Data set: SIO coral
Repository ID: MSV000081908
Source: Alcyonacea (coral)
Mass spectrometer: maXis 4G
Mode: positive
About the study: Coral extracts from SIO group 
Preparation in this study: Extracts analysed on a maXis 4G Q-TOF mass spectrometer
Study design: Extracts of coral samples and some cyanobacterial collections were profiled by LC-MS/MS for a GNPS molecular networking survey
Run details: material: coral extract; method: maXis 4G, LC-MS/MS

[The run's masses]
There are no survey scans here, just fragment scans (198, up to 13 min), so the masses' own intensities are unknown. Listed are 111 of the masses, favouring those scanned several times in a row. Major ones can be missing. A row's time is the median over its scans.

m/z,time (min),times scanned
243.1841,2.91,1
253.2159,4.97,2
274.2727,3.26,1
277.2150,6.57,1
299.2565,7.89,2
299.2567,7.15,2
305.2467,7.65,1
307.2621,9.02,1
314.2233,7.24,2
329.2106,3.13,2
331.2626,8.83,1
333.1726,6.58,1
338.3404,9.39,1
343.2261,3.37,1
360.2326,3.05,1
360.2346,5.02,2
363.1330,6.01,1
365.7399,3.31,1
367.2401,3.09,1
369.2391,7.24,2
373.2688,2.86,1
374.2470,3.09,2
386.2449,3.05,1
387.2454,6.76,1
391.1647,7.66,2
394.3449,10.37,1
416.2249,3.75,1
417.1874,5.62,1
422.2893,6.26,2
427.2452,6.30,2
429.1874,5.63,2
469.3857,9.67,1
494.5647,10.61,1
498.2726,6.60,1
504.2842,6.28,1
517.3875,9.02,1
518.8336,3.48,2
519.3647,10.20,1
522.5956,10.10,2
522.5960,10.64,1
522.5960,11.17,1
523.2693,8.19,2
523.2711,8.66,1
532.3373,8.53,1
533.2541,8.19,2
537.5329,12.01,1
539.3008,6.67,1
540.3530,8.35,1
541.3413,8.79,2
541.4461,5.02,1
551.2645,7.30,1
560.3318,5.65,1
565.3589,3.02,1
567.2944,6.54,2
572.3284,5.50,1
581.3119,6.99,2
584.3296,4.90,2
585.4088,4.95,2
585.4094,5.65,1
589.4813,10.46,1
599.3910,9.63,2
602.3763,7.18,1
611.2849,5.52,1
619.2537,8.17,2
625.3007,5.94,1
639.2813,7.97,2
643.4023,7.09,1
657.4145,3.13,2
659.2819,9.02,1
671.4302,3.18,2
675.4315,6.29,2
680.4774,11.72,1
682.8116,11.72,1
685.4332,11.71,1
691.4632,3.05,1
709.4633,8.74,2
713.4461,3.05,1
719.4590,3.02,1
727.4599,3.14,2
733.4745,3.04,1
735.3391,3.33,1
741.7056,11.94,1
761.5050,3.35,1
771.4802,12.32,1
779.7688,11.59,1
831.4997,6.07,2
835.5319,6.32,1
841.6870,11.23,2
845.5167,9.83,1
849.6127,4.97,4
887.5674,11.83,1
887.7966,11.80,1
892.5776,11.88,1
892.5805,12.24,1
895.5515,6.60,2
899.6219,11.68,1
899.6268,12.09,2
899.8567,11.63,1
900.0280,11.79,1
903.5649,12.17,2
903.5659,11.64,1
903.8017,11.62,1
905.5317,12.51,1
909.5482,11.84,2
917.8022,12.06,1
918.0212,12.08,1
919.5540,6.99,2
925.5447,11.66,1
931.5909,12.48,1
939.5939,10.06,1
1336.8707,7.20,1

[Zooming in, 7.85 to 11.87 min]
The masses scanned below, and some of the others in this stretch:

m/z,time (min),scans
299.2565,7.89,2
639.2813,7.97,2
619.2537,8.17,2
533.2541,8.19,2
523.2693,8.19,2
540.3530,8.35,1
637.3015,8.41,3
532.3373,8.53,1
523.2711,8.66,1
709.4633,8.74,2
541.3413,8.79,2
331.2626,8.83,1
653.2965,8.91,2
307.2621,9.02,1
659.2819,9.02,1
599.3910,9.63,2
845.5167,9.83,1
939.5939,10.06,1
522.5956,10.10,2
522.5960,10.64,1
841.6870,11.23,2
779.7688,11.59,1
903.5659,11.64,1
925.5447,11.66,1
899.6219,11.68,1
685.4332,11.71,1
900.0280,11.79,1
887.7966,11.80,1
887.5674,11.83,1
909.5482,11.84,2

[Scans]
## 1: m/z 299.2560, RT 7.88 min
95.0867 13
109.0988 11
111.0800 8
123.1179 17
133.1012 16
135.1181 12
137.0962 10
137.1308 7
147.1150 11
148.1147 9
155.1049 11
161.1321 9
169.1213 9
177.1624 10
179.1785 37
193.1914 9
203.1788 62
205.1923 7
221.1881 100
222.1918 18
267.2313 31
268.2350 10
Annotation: C18H35O3+; most likely C18H34O3 as [M+H]+. No structure assigned. (p = 0.72).
Annotated peaks:
111.0800: C7H11O+ loss of C11H24O2
133.1012: C10H13+
137.0962: C9H13O+
161.1321: C12H17+
169.1213: C10H17O2+ loss of C8H18O
179.1785: C13H23+ loss of C5H12O3
203.1788: C15H23+
221.1881: C15H25O+
267.2313: C17H31O2+ loss of CH4O

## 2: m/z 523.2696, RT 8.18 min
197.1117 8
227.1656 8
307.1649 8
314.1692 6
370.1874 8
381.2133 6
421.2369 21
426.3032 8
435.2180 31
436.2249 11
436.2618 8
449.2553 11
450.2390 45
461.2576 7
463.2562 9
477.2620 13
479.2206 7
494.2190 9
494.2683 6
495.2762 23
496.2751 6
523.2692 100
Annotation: C32H35N4O3+; most likely C32H34N4O3 as [M+H]+. No structure assigned. (p = 0.72).
Annotated peaks:
227.1656: C16H21N+•
421.2369: C28H29N4+ loss of C4H6O3
436.2249: C30H30NO2+ loss of C2H5N3O
436.2618: C31H34NO+ loss of CHN3O2
477.2620: C31H33N4O+ loss of CH2O2
479.2206: C30H29N3O3+•
494.2683: C31H34N4O2+•
495.2762: C31H35N4O2+ loss of CO
523.2692: C32H35N4O3+ (precursor)
Chance of each structure for C32H34N4O3 [M+H]+:
C=Cc1c2[nH]c(c1C)C=C1NC(=C3c4[nH]c(c(C)c4C(=O)C3C(=O)O)C=c3[nH]c(c(C)c3CC)=C2)C(C)C1C (0.20)
C=Cc1c2[nH]c(c1C)C=C1NC(=C3c4[nH]c(c(C)c4CC3C(=O)OC)C=c3[nH]c(c(C=O)c3CC)=C2)CC1C (0.17)
CCn1nnc2c(C)c(C(CC(=O)O)c3ccc4c(c3)C3CCC(C4)N3C(=O)c3cc(C)ccc3C)ccc21 (0.09)
C=Cc1c2[nH]c(c1C)C=C1NC(=C3c4[nH]c(c(C)c4C(=O)C3C(=O)O)C=c3[nH]c(c(C)c3C)=C2)C(CC)C1C (0.04)
other (0.50)

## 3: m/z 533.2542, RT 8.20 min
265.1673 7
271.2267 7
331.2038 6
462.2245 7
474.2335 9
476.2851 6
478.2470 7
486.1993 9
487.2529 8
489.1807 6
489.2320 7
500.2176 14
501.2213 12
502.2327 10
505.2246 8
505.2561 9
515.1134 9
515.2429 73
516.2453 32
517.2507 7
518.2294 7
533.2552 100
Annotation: Tentative composition C33H33N4O3+. (p = 0.68). Likely class: Tetrapyrroles and derivatives.
Annotated peaks:
331.2038: C24H27O+
478.2470: C31H32N3O2+ loss of C2HNO
500.2176: C32H28N4O2+•
502.2327: C32H30N4O2+•
505.2561: C32H33N4O2+ loss of CO
515.2429: C33H31N4O2+ loss of H2O
533.2552: C33H33N4O3+ (precursor)

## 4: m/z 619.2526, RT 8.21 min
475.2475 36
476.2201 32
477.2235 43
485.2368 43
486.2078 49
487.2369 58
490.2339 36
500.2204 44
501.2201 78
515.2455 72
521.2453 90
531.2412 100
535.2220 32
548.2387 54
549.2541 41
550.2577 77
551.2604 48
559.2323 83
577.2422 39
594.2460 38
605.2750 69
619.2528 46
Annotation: Losses from the precursor: C2H2O to 577.2422, C2H4O2 to 559.2323. No confident formula. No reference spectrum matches.

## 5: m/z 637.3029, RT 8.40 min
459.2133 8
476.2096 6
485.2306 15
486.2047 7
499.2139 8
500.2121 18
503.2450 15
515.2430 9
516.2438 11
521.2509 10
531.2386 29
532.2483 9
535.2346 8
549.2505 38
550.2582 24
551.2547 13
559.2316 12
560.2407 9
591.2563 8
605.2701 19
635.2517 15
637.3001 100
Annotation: Tentative composition C37H41N4O6+. (p = 0.64). Likely class: Tetrapyrroles and derivatives.
Annotated peaks:
476.2096: C34H26N3+
486.2047: C33H28NO3+ loss of C4H13N3O3
499.2139: C34H29NO3+•
503.2450: C32H31N4O2+ loss of C5H10O4
531.2386: C33H31N4O3+ loss of C4H10O3
532.2483: C35H34NO4+ loss of C2H7N3O2
535.2346: C32H31N4O4+ loss of C5H10O2
549.2505: C33H33N4O4+ loss of C4H8O2
550.2582: C35H36NO5+ loss of C2H5N3O
559.2316: C34H31N4O4+
560.2407: C36H34NO5+ loss of CH7N3O
591.2563: C35H35N4O5+ loss of C2H6O
637.3001: C37H41N4O6+ (precursor)
Chance of each structure for C37H40N4O6 [M+H]+:
C=Cc1c2[nH]c(c1C)C=C1NC(=C3c4[nH]c(c(C)c4C(=O)C3C(=O)OC)C=c3[nH]c(c(C=O)c3CC)=C2)C(CCC(=O)OCC)C1C (0.38)
C=Cc1c2[nH]c(c1C)C=C1NC(C3=C(C(=O)OC)C(=O)c4c3[nH]c(c4C)C=c3[nH]c(c(C=O)c3CC)=C2)C(CCC(=O)OCC)C1C (0.03)
other (0.59)

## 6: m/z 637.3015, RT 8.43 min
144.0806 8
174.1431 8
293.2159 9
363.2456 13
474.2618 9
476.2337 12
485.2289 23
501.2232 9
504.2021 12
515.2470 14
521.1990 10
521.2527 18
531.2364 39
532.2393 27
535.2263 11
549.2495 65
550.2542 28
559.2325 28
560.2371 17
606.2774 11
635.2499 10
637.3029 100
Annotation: C37H41N4O6+; most likely C37H40N4O6 as [M+H]+. No structure assigned. (p = 0.72). Likely class: Tetrapyrroles and derivatives.
Annotated peaks:
144.0806: C10H10N+
474.2618: C30H36NO4+ loss of C7H5N3O2
501.2232: C31H33O6+ loss of C6H8N4
504.2021: C32H28N2O4+•
521.1990: C36H27NO3+•
521.2527: C32H33N4O3+ loss of C5H8O3
531.2364: C33H31N4O3+ loss of C4H10O3
535.2263: C36H29N3O2+•
549.2495: C33H33N4O4+ loss of C4H8O2
559.2325: C34H31N4O4+
560.2371: C34H32N4O4+•
637.3029: C37H41N4O6+ (precursor)
Chance of each structure for C37H40N4O6 [M+H]+:
C=Cc1c2[nH]c(c1C)C=C1NC(=C3c4[nH]c(c(C)c4C(=O)C3C(=O)OC)C=c3[nH]c(c(C=O)c3CC)=C2)C(CCC(=O)OCC)C1C (0.38)
C=Cc1c(C)c2cc3[nH]c(cc4nc(c(CC(=O)OC)c5nc(cc1[nH]2)C(C)=C5C(=O)OC)C(CCC(=O)OC)C4C)c(C)c3C=C (0.07)
C=Cc1c2[nH]c(c1C)C=C1NC(C3=C(C(=O)OC)C(=O)c4c3[nH]c(c4C)C=c3[nH]c(c(C=O)c3CC)=C2)C(CCC(=O)OCC)C1C (0.06)
C=Cc1c2[nH]c(c1C)C=C1NC(=C3C(C(=O)OC)=C(O)c4c3[nH]c(c4C)C=c3[nH]c(c(C=O)c3CC)=C2)C(CCC(=O)OCC)C1C (0.05)
other (0.44)

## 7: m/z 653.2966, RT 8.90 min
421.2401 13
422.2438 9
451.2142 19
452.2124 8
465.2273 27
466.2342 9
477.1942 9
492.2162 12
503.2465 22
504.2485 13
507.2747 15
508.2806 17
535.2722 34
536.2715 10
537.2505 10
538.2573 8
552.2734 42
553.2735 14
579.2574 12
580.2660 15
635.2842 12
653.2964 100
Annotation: C37H41N4O7+; most likely C37H40N4O7 as [M+H]+. No structure assigned. (p = 0.79).
Annotated peaks:
421.2401: C30H31NO+•
451.2142: C30H29NO3+•
452.2124: C34H28O+•
477.1942: C34H25N2O+
492.2162: C32H30NO4+ loss of C5H11N3O3
503.2465: C25H35N4O7+ loss of C12H6
504.2485: C29H34N3O5+ loss of C8H7NO2
535.2722: C35H37NO4+•
537.2505: C32H33N4O4+ loss of C5H8O3
538.2573: C34H36NO5+ loss of C3H5N3O2
552.2734: C35H38NO5+ loss of C2H3N3O2
579.2574: C34H35N4O5+ loss of C3H6O2
580.2660: C36H38NO6+ loss of CH3N3O
635.2842: C37H39N4O6+ loss of H2O
653.2964: C37H41N4O7+ (precursor)

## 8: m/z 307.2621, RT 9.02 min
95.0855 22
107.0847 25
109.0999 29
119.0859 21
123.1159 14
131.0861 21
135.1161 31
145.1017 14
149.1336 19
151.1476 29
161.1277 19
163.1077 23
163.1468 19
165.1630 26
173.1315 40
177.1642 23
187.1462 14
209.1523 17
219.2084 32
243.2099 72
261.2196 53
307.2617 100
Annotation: The ion is C20H35O2+.

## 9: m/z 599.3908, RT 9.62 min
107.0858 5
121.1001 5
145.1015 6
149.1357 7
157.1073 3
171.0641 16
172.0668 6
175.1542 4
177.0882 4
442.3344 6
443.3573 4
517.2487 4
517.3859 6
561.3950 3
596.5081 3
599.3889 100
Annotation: Low-mass fragments fit 157.1073 C6H13N4O+, 145.1015 C11H13+, 121.1001 C9H13+, 107.0858 C8H11+. No confident formula. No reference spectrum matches.

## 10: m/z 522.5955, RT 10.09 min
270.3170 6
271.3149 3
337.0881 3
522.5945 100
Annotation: The ion is C36H76N+.

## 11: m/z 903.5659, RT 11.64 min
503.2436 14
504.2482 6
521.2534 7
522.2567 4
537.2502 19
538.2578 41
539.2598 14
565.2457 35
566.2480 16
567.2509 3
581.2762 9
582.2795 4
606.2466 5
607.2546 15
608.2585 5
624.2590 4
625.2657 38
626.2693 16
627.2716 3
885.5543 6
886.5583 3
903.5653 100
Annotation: Tentative composition C55H75N4O7+. Another ion of the same compound would help confirm this. (p = 0.53).
Annotated peaks:
522.2567: C29H36N3O6+
537.2502: C32H33N4O4+
538.2578: C34H36NO5+
565.2457: C33H33N4O5+
581.2762: C34H37N4O5+
606.2466: C37H36NO7+
607.2546: C35H35N4O6+
625.2657: C35H37N4O7+
885.5543: C55H73N4O6+ loss of H2O
903.5653: C55H75N4O7+ (precursor)

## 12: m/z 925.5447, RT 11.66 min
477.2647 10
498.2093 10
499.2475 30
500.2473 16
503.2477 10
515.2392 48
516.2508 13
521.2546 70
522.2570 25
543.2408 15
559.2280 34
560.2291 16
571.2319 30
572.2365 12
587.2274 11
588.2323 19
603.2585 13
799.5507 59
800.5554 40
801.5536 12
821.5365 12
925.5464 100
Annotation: [M+Na]+ of C55H74N4O7; a weak lead is C=Cc1c(C)c2cc3nc(c4c5nc(cc6[nH]c(cc1[nH]2)c(C)c6CC)C(C)=C5C(=O)OC4(O)C(=O)OC)C(CCC(=O)OCC=C(C)CCCC(C)CCCC(C)CCCC(C)C)C3C or something close to it. (p = 0.69).
Annotated peaks:
543.2408: C36H33NO4+•
559.2280: C32H32N4NaO4+
588.2323: C35H35NNaO6+
925.5464: C55H74N4NaO7+ (precursor)

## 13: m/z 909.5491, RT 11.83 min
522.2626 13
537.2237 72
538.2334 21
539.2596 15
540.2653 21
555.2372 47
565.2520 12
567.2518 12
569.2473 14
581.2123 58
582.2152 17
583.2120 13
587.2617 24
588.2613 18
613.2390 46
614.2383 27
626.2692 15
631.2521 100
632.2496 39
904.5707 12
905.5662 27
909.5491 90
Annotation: Tentative composition C55H74N4NaO6+. (p = 0.58).
Annotated peaks:
539.2596: C30H36N4NaO4+
540.2653: C36H34N3O2+
565.2520: C34H38NaO6+
581.2123: C34H30N4NaO4+
613.2390: C35H34N4NaO5+
614.2383: C36H35N2NaO6+•
909.5491: C55H74N4NaO6+ (precursor)

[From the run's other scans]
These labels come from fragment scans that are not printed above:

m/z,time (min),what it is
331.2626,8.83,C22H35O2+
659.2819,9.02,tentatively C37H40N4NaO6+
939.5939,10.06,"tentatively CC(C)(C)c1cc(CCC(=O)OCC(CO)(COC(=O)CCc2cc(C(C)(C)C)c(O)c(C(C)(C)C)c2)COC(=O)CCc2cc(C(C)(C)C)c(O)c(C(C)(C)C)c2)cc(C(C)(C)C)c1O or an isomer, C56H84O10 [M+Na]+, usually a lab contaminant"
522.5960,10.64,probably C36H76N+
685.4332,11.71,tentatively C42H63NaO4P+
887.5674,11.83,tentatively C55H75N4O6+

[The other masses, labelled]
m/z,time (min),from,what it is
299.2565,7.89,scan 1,probably C18H34O3 [M+H]+
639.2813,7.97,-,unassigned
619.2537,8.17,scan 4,unassigned
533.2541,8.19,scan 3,tentatively C33H33N4O3+
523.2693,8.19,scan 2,probably C32H34N4O3 [M+H]+
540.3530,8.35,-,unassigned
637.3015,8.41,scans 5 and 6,probably C37H40N4O6 [M+H]+
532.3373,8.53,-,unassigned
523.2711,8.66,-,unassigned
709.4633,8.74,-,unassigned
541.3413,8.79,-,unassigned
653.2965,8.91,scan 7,probably C37H40N4O7 [M+H]+
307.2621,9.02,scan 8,probably C20H35O2+
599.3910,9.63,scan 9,unassigned
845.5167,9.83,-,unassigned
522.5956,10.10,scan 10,probably C36H76N+
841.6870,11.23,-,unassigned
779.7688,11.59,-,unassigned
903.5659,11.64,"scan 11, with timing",probably [M+H]+ of the molecule that gives 925.5447 (C55H74N4O7)
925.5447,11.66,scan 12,"tentatively C=Cc1c(C)c2cc3nc(c4c5nc(cc6[nH]c(cc1[nH]2)c(C)c6CC)C(C)=C5C(=O)OC4(O)C(=O)OC)C(CCC(=O)OCC=C(C)CCCC(C)CCCC(C)CCCC(C)C)C3C or an isomer, C55H74N4O7 [M+Na]+"
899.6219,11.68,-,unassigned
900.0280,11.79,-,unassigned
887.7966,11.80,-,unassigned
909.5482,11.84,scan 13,tentatively C55H74N4NaO6+

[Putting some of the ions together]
- At 11.66 min, 2 masses probably come from one molecule, tentatively C=Cc1c(C)c2cc3nc(c4c5nc(cc6[nH]c(cc1[nH]2)c(C)c6CC)C(C)=C5C(=O)OC4(O)C(=O)OC)C(CCC(=O)OCC=C(C)CCCC(C)CCCC(C)CCCC(C)C)C3C or an isomer (C55H74N4O7): 925.5447 [M+Na]+ and 903.5659 [M+H]+.